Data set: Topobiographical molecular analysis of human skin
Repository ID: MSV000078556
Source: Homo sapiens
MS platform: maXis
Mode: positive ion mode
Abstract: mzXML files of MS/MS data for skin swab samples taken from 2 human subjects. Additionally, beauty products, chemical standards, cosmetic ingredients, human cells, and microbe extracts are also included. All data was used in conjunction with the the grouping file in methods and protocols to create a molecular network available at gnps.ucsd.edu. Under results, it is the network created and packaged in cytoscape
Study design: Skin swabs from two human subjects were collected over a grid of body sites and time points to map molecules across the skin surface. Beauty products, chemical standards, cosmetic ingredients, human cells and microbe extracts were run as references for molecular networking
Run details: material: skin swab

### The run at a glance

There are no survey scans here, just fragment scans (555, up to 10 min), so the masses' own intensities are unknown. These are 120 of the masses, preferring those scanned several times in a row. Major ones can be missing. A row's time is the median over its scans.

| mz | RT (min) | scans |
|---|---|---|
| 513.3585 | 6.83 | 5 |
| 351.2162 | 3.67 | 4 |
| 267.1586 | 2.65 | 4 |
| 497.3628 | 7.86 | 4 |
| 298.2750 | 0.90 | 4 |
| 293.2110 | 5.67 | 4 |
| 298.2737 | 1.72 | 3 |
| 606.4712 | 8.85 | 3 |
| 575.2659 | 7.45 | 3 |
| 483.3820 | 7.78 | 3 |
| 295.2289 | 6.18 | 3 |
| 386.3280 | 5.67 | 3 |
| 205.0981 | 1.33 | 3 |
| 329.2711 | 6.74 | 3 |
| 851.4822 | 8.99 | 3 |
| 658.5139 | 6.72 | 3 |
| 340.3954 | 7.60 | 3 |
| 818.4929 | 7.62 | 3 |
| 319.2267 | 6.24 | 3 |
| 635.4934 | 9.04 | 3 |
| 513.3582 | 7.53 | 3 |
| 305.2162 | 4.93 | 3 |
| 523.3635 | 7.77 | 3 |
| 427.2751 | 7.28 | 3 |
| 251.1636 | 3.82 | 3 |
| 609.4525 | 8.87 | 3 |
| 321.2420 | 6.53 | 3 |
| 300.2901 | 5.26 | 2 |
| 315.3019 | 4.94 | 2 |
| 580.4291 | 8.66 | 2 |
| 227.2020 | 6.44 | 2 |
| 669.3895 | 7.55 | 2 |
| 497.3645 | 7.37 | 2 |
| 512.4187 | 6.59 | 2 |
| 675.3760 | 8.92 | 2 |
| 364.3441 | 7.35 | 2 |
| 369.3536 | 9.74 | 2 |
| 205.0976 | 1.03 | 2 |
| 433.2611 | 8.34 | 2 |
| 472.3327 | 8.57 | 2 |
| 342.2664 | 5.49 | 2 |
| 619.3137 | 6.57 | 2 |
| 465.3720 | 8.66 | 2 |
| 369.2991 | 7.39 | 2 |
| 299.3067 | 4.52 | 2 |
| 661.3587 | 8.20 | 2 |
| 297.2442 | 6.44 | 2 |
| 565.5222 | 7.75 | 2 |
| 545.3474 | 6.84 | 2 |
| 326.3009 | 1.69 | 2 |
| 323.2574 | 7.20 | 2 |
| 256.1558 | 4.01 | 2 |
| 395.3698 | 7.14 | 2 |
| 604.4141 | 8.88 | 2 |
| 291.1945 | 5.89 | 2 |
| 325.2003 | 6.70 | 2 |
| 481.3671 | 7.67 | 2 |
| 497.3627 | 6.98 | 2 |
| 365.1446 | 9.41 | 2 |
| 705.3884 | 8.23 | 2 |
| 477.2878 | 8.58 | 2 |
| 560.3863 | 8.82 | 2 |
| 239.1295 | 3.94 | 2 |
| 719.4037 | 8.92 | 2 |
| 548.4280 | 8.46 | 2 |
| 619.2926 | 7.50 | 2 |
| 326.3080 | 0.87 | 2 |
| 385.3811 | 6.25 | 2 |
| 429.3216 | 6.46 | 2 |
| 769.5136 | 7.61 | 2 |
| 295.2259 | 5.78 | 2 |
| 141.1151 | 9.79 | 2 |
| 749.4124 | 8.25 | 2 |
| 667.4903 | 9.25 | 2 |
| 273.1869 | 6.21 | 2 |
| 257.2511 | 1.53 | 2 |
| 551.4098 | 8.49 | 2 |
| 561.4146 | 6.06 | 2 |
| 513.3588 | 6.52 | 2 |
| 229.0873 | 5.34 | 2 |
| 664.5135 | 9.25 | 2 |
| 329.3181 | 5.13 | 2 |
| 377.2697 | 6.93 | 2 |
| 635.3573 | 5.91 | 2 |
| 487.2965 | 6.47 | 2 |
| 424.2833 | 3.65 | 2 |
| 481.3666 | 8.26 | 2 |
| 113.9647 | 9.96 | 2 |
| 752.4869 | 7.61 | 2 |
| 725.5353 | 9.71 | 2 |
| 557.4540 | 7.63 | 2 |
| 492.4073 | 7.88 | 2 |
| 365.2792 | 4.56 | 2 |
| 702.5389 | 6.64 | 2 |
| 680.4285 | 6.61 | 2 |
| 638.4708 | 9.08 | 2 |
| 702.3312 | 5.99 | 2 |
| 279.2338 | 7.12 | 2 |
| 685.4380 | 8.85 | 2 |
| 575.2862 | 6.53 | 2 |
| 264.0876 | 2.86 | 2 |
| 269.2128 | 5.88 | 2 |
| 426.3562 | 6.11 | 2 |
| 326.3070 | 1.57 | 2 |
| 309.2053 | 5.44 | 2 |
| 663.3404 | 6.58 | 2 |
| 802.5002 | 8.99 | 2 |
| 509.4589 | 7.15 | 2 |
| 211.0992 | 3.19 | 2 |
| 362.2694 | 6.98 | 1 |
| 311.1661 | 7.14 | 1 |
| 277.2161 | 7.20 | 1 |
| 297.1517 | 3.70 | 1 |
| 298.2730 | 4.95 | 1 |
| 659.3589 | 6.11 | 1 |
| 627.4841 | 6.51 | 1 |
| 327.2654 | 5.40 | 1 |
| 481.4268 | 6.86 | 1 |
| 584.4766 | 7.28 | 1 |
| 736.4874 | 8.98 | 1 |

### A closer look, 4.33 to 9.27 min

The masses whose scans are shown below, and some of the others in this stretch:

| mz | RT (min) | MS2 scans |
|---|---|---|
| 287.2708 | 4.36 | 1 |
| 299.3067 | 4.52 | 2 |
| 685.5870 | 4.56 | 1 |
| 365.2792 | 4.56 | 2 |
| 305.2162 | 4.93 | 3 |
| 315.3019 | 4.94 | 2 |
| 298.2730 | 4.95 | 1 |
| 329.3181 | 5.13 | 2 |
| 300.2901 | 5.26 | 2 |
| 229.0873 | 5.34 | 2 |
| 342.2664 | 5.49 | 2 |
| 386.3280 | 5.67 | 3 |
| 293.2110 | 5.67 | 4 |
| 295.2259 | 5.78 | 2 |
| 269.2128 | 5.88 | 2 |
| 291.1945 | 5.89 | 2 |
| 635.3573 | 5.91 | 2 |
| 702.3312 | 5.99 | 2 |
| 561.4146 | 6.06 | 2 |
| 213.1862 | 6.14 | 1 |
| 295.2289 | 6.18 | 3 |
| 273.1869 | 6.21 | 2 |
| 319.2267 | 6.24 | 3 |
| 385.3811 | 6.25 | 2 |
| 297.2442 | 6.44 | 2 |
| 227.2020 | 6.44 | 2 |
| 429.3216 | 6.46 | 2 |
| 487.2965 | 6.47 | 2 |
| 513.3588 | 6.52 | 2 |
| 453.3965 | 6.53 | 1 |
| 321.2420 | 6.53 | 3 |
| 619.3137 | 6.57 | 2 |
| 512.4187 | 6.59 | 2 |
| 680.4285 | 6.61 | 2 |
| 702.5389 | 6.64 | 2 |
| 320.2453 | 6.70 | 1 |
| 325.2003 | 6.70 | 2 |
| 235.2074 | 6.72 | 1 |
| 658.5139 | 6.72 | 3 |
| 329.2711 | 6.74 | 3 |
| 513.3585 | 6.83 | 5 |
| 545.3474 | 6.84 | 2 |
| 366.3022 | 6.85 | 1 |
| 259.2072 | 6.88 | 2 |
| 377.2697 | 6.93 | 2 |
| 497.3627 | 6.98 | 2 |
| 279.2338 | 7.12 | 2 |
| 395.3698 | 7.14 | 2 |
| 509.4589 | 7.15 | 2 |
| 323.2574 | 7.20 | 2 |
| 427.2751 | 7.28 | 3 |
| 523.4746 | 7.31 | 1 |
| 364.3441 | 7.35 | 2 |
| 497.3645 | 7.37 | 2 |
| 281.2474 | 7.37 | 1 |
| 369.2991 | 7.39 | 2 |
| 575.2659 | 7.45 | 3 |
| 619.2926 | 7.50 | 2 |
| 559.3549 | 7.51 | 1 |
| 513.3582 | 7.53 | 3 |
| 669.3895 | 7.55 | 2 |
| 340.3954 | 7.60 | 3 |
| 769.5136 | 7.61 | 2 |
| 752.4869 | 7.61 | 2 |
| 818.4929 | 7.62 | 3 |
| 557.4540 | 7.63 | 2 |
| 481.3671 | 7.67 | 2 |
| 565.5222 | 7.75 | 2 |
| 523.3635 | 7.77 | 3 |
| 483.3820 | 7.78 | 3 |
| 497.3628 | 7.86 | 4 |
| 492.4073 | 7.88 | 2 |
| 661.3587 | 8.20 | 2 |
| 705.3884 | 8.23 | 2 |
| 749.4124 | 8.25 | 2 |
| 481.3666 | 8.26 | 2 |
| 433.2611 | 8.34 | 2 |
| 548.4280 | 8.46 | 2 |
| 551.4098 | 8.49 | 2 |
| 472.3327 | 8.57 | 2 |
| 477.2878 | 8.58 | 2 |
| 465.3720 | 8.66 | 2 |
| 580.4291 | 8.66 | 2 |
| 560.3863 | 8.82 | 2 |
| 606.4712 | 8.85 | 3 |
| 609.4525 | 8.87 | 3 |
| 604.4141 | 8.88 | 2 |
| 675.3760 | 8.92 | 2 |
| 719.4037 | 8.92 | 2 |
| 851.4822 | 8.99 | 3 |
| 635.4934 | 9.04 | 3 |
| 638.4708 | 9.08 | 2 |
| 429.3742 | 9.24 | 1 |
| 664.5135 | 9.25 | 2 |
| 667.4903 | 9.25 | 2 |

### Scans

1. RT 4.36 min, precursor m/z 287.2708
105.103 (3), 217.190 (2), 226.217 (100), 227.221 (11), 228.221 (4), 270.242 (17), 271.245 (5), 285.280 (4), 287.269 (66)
C16H35N2O2+; most likely C16H34N2O2 as [M+H]+. No structure assigned.
Candidates for C16H34N2O2 [M+H]+, with the chance of each: N-[2-(2-hydroxyethylamino)ethyl]dodecanamide, CCCCCCCCCCCC(=O)NCCNCCO, p=47%; N-(2-aminoethyl)-N-(2-hydroxyethyl)dodecanamide, CCCCCCCCCCCC(=O)N(CCN)CCO, p=5%; something else, p=48%

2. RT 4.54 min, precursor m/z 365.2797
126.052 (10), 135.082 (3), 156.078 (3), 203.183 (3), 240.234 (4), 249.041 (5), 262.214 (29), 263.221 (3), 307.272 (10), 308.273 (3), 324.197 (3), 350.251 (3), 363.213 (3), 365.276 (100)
[M+Na]+ of C19H38N2O3: Lauramidopropyl betaine, CCCCCCCCCCCC(=O)NCCC[N+](C)(C)CC(=O)[O-], or an isomer much like it. This scan alone may not settle the call.

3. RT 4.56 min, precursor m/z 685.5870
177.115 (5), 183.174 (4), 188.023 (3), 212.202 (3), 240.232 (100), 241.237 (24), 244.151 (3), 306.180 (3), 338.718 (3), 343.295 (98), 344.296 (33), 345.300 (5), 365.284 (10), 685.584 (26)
Comes out with scan 2, and the two masses fit one molecule, C19H38N2O3, as [M+Na]+ there and [2M+H]+ here. So this ion is probably C38H77N4O6+.

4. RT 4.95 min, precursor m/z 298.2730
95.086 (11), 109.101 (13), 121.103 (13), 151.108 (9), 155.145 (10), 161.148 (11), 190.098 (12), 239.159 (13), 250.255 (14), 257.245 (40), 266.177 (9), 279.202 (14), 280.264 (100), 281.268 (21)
Fragment formulas: 280.264 C18H34NO+, 257.245 C16H33O2+, 250.255 C17H32N+, 109.101 C8H13+, 95.086 C7H11+. Composition C18H36NO2+; not identified further.

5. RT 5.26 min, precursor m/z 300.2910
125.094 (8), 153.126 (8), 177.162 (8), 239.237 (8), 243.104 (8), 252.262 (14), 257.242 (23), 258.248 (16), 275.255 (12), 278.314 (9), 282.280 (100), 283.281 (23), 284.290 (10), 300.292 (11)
Composition C18H38NO2+; not identified further.

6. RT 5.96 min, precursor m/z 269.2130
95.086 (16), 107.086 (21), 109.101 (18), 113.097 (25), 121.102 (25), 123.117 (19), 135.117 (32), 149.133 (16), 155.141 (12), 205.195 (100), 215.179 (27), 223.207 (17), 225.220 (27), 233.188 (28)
Composition C16H29O3+; not identified further.

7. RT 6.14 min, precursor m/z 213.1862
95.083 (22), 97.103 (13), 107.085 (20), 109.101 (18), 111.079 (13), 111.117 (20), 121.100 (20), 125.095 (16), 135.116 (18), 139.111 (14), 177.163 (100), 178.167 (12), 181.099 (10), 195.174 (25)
Fragments: 195.174 C13H23O+, 177.163 C13H21+, 107.085 C8H11+, 95.083 C7H11+. Composition C13H25O2+; not identified further.

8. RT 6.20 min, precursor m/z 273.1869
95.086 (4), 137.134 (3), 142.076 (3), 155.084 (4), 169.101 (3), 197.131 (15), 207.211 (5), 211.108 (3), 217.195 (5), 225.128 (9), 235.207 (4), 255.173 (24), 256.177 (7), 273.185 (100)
Mass differences fit H2O to 255.173. Likely Galaxolidone, CC1COC(=O)c2cc3c(cc21)C(C)(C)C(C)C3(C)C or a close isomer (C18H24O2, [M+H]+).
Candidates for C18H24O2 [M+H]+, with the chance of each: Galaxolidone, CC1COC(=O)c2cc3c(cc21)C(C)(C)C(C)C3(C)C, p=43%; something else, p=57%

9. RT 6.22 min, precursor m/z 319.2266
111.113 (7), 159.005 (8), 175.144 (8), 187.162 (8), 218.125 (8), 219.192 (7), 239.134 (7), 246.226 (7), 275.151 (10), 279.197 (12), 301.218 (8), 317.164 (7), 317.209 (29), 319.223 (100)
Best ion formula, uncertain: C18H32NaO3+. This ion alone may not settle the call.

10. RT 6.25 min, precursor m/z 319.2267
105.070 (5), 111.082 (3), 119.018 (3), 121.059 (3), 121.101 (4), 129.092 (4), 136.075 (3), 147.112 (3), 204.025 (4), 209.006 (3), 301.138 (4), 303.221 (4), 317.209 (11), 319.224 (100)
Best ion formula, uncertain: C20H31O3+.

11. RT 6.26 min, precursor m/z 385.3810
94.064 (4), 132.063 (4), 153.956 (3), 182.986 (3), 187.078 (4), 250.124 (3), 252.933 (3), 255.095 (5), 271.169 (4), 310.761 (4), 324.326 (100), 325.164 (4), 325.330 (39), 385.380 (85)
Best ion formula, uncertain: C23H49N2O2+.
Candidates for C23H48N2O2 [M+H]+, with the chance of each: N,N-dimethyl-3-(octadecanoylamino)propan-1-amine oxide, CCCCCCCCCCCCCCCCCC(=O)NCCC[N+](C)(C)[O-], p=49%; something else, p=51%

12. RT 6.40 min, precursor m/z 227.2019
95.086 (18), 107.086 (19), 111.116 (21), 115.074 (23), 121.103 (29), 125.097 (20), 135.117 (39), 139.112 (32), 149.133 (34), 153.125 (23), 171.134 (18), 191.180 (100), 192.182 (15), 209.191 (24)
Fragment formulas: 191.180 C14H23+, 149.133 C11H17+, 139.112 C9H15O+. Composition C14H27O2+; not identified further.
Candidates for C14H26O2 [M+H]+, with the chance of each: delta-Tetradecalactone, CCCCCCCCCC1CCCC(=O)O1, p=32%; 5-(5-methylnonyl)oxolan-2-one, CCCCC(C)CCCCC1CCC(=O)O1, p=5%; gamma-Tetradecalactone, CCCCCCCCCCC1CCC(=O)O1, p=5%; something else, p=58%

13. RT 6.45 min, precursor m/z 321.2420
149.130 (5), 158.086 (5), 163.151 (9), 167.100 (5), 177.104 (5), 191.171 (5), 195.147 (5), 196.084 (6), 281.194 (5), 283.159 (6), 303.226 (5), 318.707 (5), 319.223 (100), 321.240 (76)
Best ion formula, uncertain: C20H33O3+. This scan alone may not settle the call.

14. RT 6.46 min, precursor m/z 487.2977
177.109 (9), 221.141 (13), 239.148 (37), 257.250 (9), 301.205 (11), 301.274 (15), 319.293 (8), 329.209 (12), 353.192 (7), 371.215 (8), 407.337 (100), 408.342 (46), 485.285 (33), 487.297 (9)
Tentatively C12-alkyl-5-ethoxy-sulfate, CCCCCCCCCCCCOCCOCCOCCOCCOCCOS(=O)(=O)O or a related isomer (C22H46O9S, [M+H]+). This scan alone may not settle the call.

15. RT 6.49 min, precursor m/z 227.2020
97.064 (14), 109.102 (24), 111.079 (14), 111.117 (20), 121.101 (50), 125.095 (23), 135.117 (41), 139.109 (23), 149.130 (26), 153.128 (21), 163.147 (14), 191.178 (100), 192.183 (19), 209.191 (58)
Mass differences fit H2O to 209.191. Fragments: 209.191 C14H25O+, 191.178 C14H23+, 149.130 C11H17+, 121.101 C9H13+. Tentatively delta-Tetradecalactone, CCCCCCCCCC1CCCC(=O)O1 or a related isomer (C14H26O2, [M+H]+).
Candidates for C14H26O2 [M+H]+, with the chance of each: delta-Tetradecalactone, CCCCCCCCCC1CCCC(=O)O1, p=36%; gamma-Tetradecalactone, CCCCCCCCCCC1CCC(=O)O1, p=7%; 8-heptyloxocan-2-one, CCCCCCCC1CCCCCC(=O)O1, p=4%; something else, p=53%

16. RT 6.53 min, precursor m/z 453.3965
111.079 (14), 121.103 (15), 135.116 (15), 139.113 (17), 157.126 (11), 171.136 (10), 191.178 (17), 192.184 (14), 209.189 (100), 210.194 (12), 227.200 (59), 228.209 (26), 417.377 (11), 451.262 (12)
Mass differences fit 2 H2O to 417.377. Best ion formula, uncertain: C28H53O4+.

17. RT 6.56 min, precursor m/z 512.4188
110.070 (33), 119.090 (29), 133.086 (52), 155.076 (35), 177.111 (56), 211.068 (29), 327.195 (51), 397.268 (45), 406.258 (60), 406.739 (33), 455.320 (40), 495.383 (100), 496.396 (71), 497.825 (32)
Best ion formula, uncertain: C26H58NO8+. This scan alone may not settle the call.

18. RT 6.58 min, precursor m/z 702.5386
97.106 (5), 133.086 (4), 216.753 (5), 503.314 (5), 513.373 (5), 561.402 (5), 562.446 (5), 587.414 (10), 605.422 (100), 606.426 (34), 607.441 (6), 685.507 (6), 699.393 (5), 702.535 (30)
Best ion formula, uncertain: C35H76NO12+. This scan alone may not settle the call. Much of the strong signal is not assigned to this ion.

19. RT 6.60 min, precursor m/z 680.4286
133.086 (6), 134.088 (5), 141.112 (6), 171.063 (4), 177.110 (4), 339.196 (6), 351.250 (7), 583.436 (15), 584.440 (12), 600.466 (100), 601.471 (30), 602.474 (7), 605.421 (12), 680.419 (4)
Best ion formula, uncertain: C30H66NO13S+. This ion alone may not settle the call.

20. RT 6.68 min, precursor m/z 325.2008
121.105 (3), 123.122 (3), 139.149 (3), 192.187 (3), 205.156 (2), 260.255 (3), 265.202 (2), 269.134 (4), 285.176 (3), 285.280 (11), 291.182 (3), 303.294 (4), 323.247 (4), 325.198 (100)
Best ion formula, uncertain: C16H30NaO5+. This ion alone may not settle the call.

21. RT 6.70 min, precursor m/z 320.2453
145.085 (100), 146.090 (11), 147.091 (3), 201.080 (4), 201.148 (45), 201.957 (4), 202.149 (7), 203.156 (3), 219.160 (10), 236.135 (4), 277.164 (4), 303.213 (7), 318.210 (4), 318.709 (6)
Fragments: 219.160 C11H23O4+, 201.148 C11H21O3+, 145.085 C7H13O3+. C16H34NO5+; most likely C16H30O5 as [M+NH4]+. No structure assigned.

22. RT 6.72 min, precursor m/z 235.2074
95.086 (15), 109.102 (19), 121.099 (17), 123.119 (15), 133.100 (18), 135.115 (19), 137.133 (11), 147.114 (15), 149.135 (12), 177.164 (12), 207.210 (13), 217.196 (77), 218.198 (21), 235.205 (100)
Mass differences fit H2O to 217.196. Best ion formula, uncertain: C16H27O+.

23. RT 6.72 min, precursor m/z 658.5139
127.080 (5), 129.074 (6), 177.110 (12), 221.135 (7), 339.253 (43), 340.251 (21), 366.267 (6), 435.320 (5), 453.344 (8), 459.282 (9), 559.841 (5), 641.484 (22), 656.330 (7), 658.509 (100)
Mass differences fit NH3 to 641.484. C33H72NO11+; most likely C33H68O11 as [M+NH4]+. No structure assigned. This scan alone may not settle the call.
Candidates for C33H68O11 [M+NH4]+, with the chance of each: C13-Alcohol-10-ethoxylate, CCCCCCCCCCCCCOCCOCCOCCOCCOCCOCCOCCOCCOCCOCCO, p=33%; CC(C)CCCCCCCCCCOCCOCCOCCOCCOCCOCCOCCOCCOCCOCCO, p=9%; something else, p=58%

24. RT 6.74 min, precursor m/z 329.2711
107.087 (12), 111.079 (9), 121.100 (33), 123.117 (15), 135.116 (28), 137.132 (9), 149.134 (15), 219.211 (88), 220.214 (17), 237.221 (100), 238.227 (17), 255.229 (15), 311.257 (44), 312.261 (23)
Mass differences fit H2O to 311.257. Probably MG 16:1, C19H36O4, as [M+H]+.

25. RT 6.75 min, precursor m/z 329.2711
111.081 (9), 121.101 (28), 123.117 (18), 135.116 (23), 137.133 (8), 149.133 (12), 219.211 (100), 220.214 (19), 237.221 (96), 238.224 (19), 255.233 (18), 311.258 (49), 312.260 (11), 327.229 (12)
Mass differences fit H2O to 311.258. Probably MG 16:1, C19H36O4, as [M+H]+.

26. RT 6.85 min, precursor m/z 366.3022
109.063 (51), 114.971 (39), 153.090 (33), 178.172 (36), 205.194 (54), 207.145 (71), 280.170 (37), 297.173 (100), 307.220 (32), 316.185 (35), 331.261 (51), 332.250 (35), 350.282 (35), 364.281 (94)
Mass differences fit H2O + NH3 to 331.261. Best ion formula, uncertain: C22H40NO3+.

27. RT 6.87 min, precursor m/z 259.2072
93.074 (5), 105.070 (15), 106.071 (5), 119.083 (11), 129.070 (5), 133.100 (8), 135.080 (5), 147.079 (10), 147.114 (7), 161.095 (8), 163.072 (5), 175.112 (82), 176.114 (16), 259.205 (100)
Assigned ions: 175.112 C12H15O+, 147.079 C10H11O+, 105.070 C8H9+. [M+H]+ of C18H26O; best candidate, uncertain: Tonalide, CC(=O)c1cc2c(cc1C)C(C)(C)C(C)CC2(C)C. Class: Tetralins.
Candidates for C18H26O [M+H]+, with the chance of each: Tonalide, CC(=O)c1cc2c(cc1C)C(C)(C)C(C)CC2(C)C, p=57%; traseolide, CC(=O)c1cc2c(cc1C)C(C)(C)C(C)C2C(C)C, p=6%; something else, p=37%

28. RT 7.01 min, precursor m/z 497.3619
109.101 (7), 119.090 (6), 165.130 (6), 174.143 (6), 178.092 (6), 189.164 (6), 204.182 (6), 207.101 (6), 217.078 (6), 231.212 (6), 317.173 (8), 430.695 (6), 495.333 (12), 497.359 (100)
Best ion formula, uncertain: C32H49O4+. This spectrum alone may not be enough to confirm it.

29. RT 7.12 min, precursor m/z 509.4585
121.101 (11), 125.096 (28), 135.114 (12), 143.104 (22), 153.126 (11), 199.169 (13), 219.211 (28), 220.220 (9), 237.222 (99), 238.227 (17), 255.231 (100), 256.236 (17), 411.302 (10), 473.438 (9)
Composition C32H61O4+; not identified further.

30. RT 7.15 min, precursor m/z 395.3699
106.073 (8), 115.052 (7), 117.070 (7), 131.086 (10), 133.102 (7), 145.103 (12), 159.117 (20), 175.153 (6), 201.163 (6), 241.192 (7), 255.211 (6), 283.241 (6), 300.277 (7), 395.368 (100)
Best ion formula, uncertain: C29H47+. This scan alone may not settle the call.

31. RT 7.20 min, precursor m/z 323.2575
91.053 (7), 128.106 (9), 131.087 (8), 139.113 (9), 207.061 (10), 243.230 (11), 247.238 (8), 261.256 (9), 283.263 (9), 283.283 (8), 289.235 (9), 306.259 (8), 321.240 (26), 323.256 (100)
Best ion formula, uncertain: C20H35O3+.

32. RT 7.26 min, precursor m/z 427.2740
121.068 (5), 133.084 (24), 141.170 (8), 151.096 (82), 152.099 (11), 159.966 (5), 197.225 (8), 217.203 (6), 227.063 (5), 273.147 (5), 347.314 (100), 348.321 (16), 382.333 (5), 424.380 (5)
Mass differences fit SO3 to 347.314. Tentatively 2-[2-(2-tetradecoxyethoxy)ethoxy]ethyl hydrogen sulfate, CCCCCCCCCCCCCCOCCOCCOCCOS(=O)(=O)O or a related isomer (C20H42O7S, [M+H]+).

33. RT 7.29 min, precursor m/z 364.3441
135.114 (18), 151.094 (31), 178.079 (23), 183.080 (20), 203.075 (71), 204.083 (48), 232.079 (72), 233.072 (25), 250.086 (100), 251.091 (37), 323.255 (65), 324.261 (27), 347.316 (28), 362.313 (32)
Mass differences fit NH3 to 347.316. Best ion formula, uncertain: C20H46NO4+. This scan alone may not settle the call. Much of the strong signal is not assigned to this ion.

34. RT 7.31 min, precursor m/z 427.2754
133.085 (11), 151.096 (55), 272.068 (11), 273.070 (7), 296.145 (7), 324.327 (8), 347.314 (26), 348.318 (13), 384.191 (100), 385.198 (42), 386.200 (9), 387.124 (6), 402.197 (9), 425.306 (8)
Composition C20H43O7S+; not identified further. This scan alone may not settle the call. Much of the strong signal is not assigned to this ion.

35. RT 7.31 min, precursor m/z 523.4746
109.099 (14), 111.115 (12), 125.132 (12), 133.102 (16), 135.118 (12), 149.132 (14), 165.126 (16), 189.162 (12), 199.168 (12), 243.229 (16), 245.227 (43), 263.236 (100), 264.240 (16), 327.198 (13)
Assigned ions: 263.236 C18H31O+, 245.227 C18H29+, 243.229 C15H31O2+, 165.126 C11H17O+, 149.132 C11H17+, 109.099 C8H13+. Best ion formula, uncertain: C33H63O4+.

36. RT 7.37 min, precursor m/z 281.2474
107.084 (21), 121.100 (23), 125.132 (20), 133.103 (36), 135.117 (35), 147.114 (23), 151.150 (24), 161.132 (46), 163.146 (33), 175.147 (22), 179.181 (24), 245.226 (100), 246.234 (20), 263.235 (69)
Composition C18H33O2+; not identified further.

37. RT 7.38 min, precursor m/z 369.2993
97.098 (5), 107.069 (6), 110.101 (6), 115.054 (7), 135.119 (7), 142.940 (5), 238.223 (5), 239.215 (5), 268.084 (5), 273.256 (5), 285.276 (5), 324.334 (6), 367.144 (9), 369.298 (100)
Best ion formula, uncertain: C22H41O4+. This scan alone may not settle the call.

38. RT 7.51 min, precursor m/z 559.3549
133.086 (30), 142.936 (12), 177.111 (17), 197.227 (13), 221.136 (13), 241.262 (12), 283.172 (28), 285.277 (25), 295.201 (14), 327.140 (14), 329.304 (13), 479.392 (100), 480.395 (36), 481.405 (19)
Best ion formula, uncertain: C26H55O10S+. This ion alone may not settle the call.

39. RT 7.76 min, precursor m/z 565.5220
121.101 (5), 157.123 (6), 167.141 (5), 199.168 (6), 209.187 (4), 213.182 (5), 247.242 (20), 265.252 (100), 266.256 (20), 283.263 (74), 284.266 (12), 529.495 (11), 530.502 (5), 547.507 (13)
Composition C36H69O4+; not identified further.

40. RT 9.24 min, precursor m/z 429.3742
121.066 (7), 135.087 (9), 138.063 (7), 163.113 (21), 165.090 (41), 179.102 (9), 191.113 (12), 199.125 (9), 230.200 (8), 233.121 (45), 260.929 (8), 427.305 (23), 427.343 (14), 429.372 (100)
Best ion formula, uncertain: C29H49O2+. This scan alone may not settle the call.

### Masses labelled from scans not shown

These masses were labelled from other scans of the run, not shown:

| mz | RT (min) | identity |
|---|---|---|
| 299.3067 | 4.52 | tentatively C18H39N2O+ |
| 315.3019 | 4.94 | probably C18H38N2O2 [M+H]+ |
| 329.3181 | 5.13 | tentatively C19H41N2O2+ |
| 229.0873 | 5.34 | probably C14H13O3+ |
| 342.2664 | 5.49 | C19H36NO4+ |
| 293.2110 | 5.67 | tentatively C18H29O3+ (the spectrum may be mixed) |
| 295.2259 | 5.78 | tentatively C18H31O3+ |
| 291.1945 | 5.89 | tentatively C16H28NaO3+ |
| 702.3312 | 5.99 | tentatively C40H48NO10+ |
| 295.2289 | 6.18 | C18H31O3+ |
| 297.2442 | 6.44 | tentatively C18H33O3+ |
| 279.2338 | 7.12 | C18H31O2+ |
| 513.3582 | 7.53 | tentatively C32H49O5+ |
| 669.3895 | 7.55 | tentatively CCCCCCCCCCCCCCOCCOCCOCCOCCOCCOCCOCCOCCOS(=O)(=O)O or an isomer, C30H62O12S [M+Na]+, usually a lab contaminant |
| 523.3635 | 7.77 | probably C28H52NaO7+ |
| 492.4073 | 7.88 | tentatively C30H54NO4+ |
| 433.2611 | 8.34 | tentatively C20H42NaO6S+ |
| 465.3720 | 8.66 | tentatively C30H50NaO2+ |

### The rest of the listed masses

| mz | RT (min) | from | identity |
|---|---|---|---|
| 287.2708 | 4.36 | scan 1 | probably C16H34N2O2 [M+H]+ |
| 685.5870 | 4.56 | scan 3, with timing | probably [2M+H]+ of the molecule that gives 365.2792 (likely Lauramidopropyl betaine or an isomer), usually a lab contaminant |
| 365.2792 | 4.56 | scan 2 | likely Lauramidopropyl betaine or an isomer, C19H38N2O3 [M+Na]+, usually a lab contaminant |
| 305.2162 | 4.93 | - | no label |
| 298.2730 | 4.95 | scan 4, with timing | probably [M+H-NH3]+ of the molecule that gives 315.3019 (C18H38N2O2) |
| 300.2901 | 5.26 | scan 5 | C18H38NO2+ |
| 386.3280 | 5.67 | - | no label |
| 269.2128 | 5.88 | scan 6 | C16H29O3+ |
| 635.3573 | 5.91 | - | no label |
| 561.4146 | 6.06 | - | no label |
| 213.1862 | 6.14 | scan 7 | C13H25O2+ |
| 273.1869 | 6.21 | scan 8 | likely Galaxolidone or an isomer, C18H24O2 [M+H]+, usually a lab contaminant |
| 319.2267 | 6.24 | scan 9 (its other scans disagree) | tentatively C18H32NaO3+ |
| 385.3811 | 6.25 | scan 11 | tentatively C23H49N2O2+ |
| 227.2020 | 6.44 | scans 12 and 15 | tentatively delta-Tetradecalactone or an isomer, C14H26O2 [M+H]+ |
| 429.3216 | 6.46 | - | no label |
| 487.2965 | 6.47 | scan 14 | tentatively C12-alkyl-5-ethoxy-sulfate or an isomer, C22H46O9S [M+H]+, usually a lab contaminant |
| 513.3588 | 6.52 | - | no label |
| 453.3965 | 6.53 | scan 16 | tentatively C28H53O4+ |
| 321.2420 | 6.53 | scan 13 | tentatively C20H33O3+ |
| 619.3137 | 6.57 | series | likely an ethoxylated polymer, one of a series 44.026 Da apart in neutral mass |
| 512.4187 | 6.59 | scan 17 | tentatively C26H58NO8+ |
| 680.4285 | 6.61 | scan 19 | tentatively C30H66NO13S+ |
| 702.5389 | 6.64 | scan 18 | tentatively C35H76NO12+ (the spectrum may be mixed), in a PEG-type series, so probably a contaminant |
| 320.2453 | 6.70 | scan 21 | probably C16H30O5 [M+NH4]+ |
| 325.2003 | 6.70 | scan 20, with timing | probably [M+Na]+ of the molecule that gives 320.2453 (C16H30O5) |
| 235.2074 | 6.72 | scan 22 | tentatively C16H27O+ |
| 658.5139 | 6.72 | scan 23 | probably C33H68O11 [M+NH4]+, in a PEG-type series, so probably a contaminant |
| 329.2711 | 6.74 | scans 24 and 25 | likely MG 16:1, C19H36O4 [M+H]+ |
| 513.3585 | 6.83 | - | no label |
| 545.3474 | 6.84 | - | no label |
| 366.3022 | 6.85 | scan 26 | tentatively C22H40NO3+ |
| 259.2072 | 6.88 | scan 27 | tentatively Tonalide, C18H26O [M+H]+ |
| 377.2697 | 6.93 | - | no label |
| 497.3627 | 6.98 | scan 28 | tentatively C32H49O4+ |
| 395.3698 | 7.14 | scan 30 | tentatively C29H47+ |
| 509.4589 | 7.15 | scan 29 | C32H61O4+ |
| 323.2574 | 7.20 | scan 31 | tentatively C20H35O3+ |
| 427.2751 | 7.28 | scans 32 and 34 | tentatively 2-[2-(2-tetradecoxyethoxy)ethoxy]ethyl hydrogen sulfate or an isomer, C20H42O7S [M+H]+, usually a lab contaminant |
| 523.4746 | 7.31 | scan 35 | tentatively C33H63O4+ |
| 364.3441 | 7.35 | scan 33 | tentatively C20H46NO4+ (the spectrum may be mixed) |
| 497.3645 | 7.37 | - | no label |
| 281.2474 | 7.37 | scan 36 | C18H33O2+ |
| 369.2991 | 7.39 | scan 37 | tentatively C22H41O4+ |
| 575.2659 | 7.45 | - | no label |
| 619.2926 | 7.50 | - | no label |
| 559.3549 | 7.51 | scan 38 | tentatively C26H55O10S+, in a PEG-type series, so probably a contaminant |
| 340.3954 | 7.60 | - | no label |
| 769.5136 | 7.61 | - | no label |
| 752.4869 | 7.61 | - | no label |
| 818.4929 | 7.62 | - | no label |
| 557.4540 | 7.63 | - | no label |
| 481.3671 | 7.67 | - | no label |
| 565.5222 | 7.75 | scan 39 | C36H69O4+ |
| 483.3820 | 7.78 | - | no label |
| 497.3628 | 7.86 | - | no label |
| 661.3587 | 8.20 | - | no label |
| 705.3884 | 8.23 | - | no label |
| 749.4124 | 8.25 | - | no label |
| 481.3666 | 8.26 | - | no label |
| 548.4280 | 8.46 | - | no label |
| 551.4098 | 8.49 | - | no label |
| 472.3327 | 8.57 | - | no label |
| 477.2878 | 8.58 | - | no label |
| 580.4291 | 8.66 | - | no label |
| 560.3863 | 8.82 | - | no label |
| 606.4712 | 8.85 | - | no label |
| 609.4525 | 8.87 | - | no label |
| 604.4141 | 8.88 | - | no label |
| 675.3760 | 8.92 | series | likely an ethoxylated polymer, one of a series 44.026 Da apart in neutral mass |
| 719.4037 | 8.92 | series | likely an ethoxylated polymer, one of a series 44.026 Da apart in neutral mass |
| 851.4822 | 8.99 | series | likely an ethoxylated polymer, one of a series 44.026 Da apart in neutral mass |
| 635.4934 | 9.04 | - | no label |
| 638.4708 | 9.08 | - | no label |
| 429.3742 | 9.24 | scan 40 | tentatively C29H49O2+ |
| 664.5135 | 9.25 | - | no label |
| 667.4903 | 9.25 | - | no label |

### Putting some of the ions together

- At 4.56 min, 2 masses probably come from one molecule, likely Lauramidopropyl betaine or an isomer (C19H38N2O3), usually a lab contaminant: 365.2792 [M+Na]+ and 685.5870 [2M+H]+.
- At 4.94 min, 2 masses probably come from one molecule, C18H38N2O2: 315.3019 [M+H]+ and 298.2730 [M+H-NH3]+.
- At 6.70 min, 2 masses probably come from one molecule, C16H30O5: 320.2453 [M+NH4]+ and 325.2003 [M+Na]+.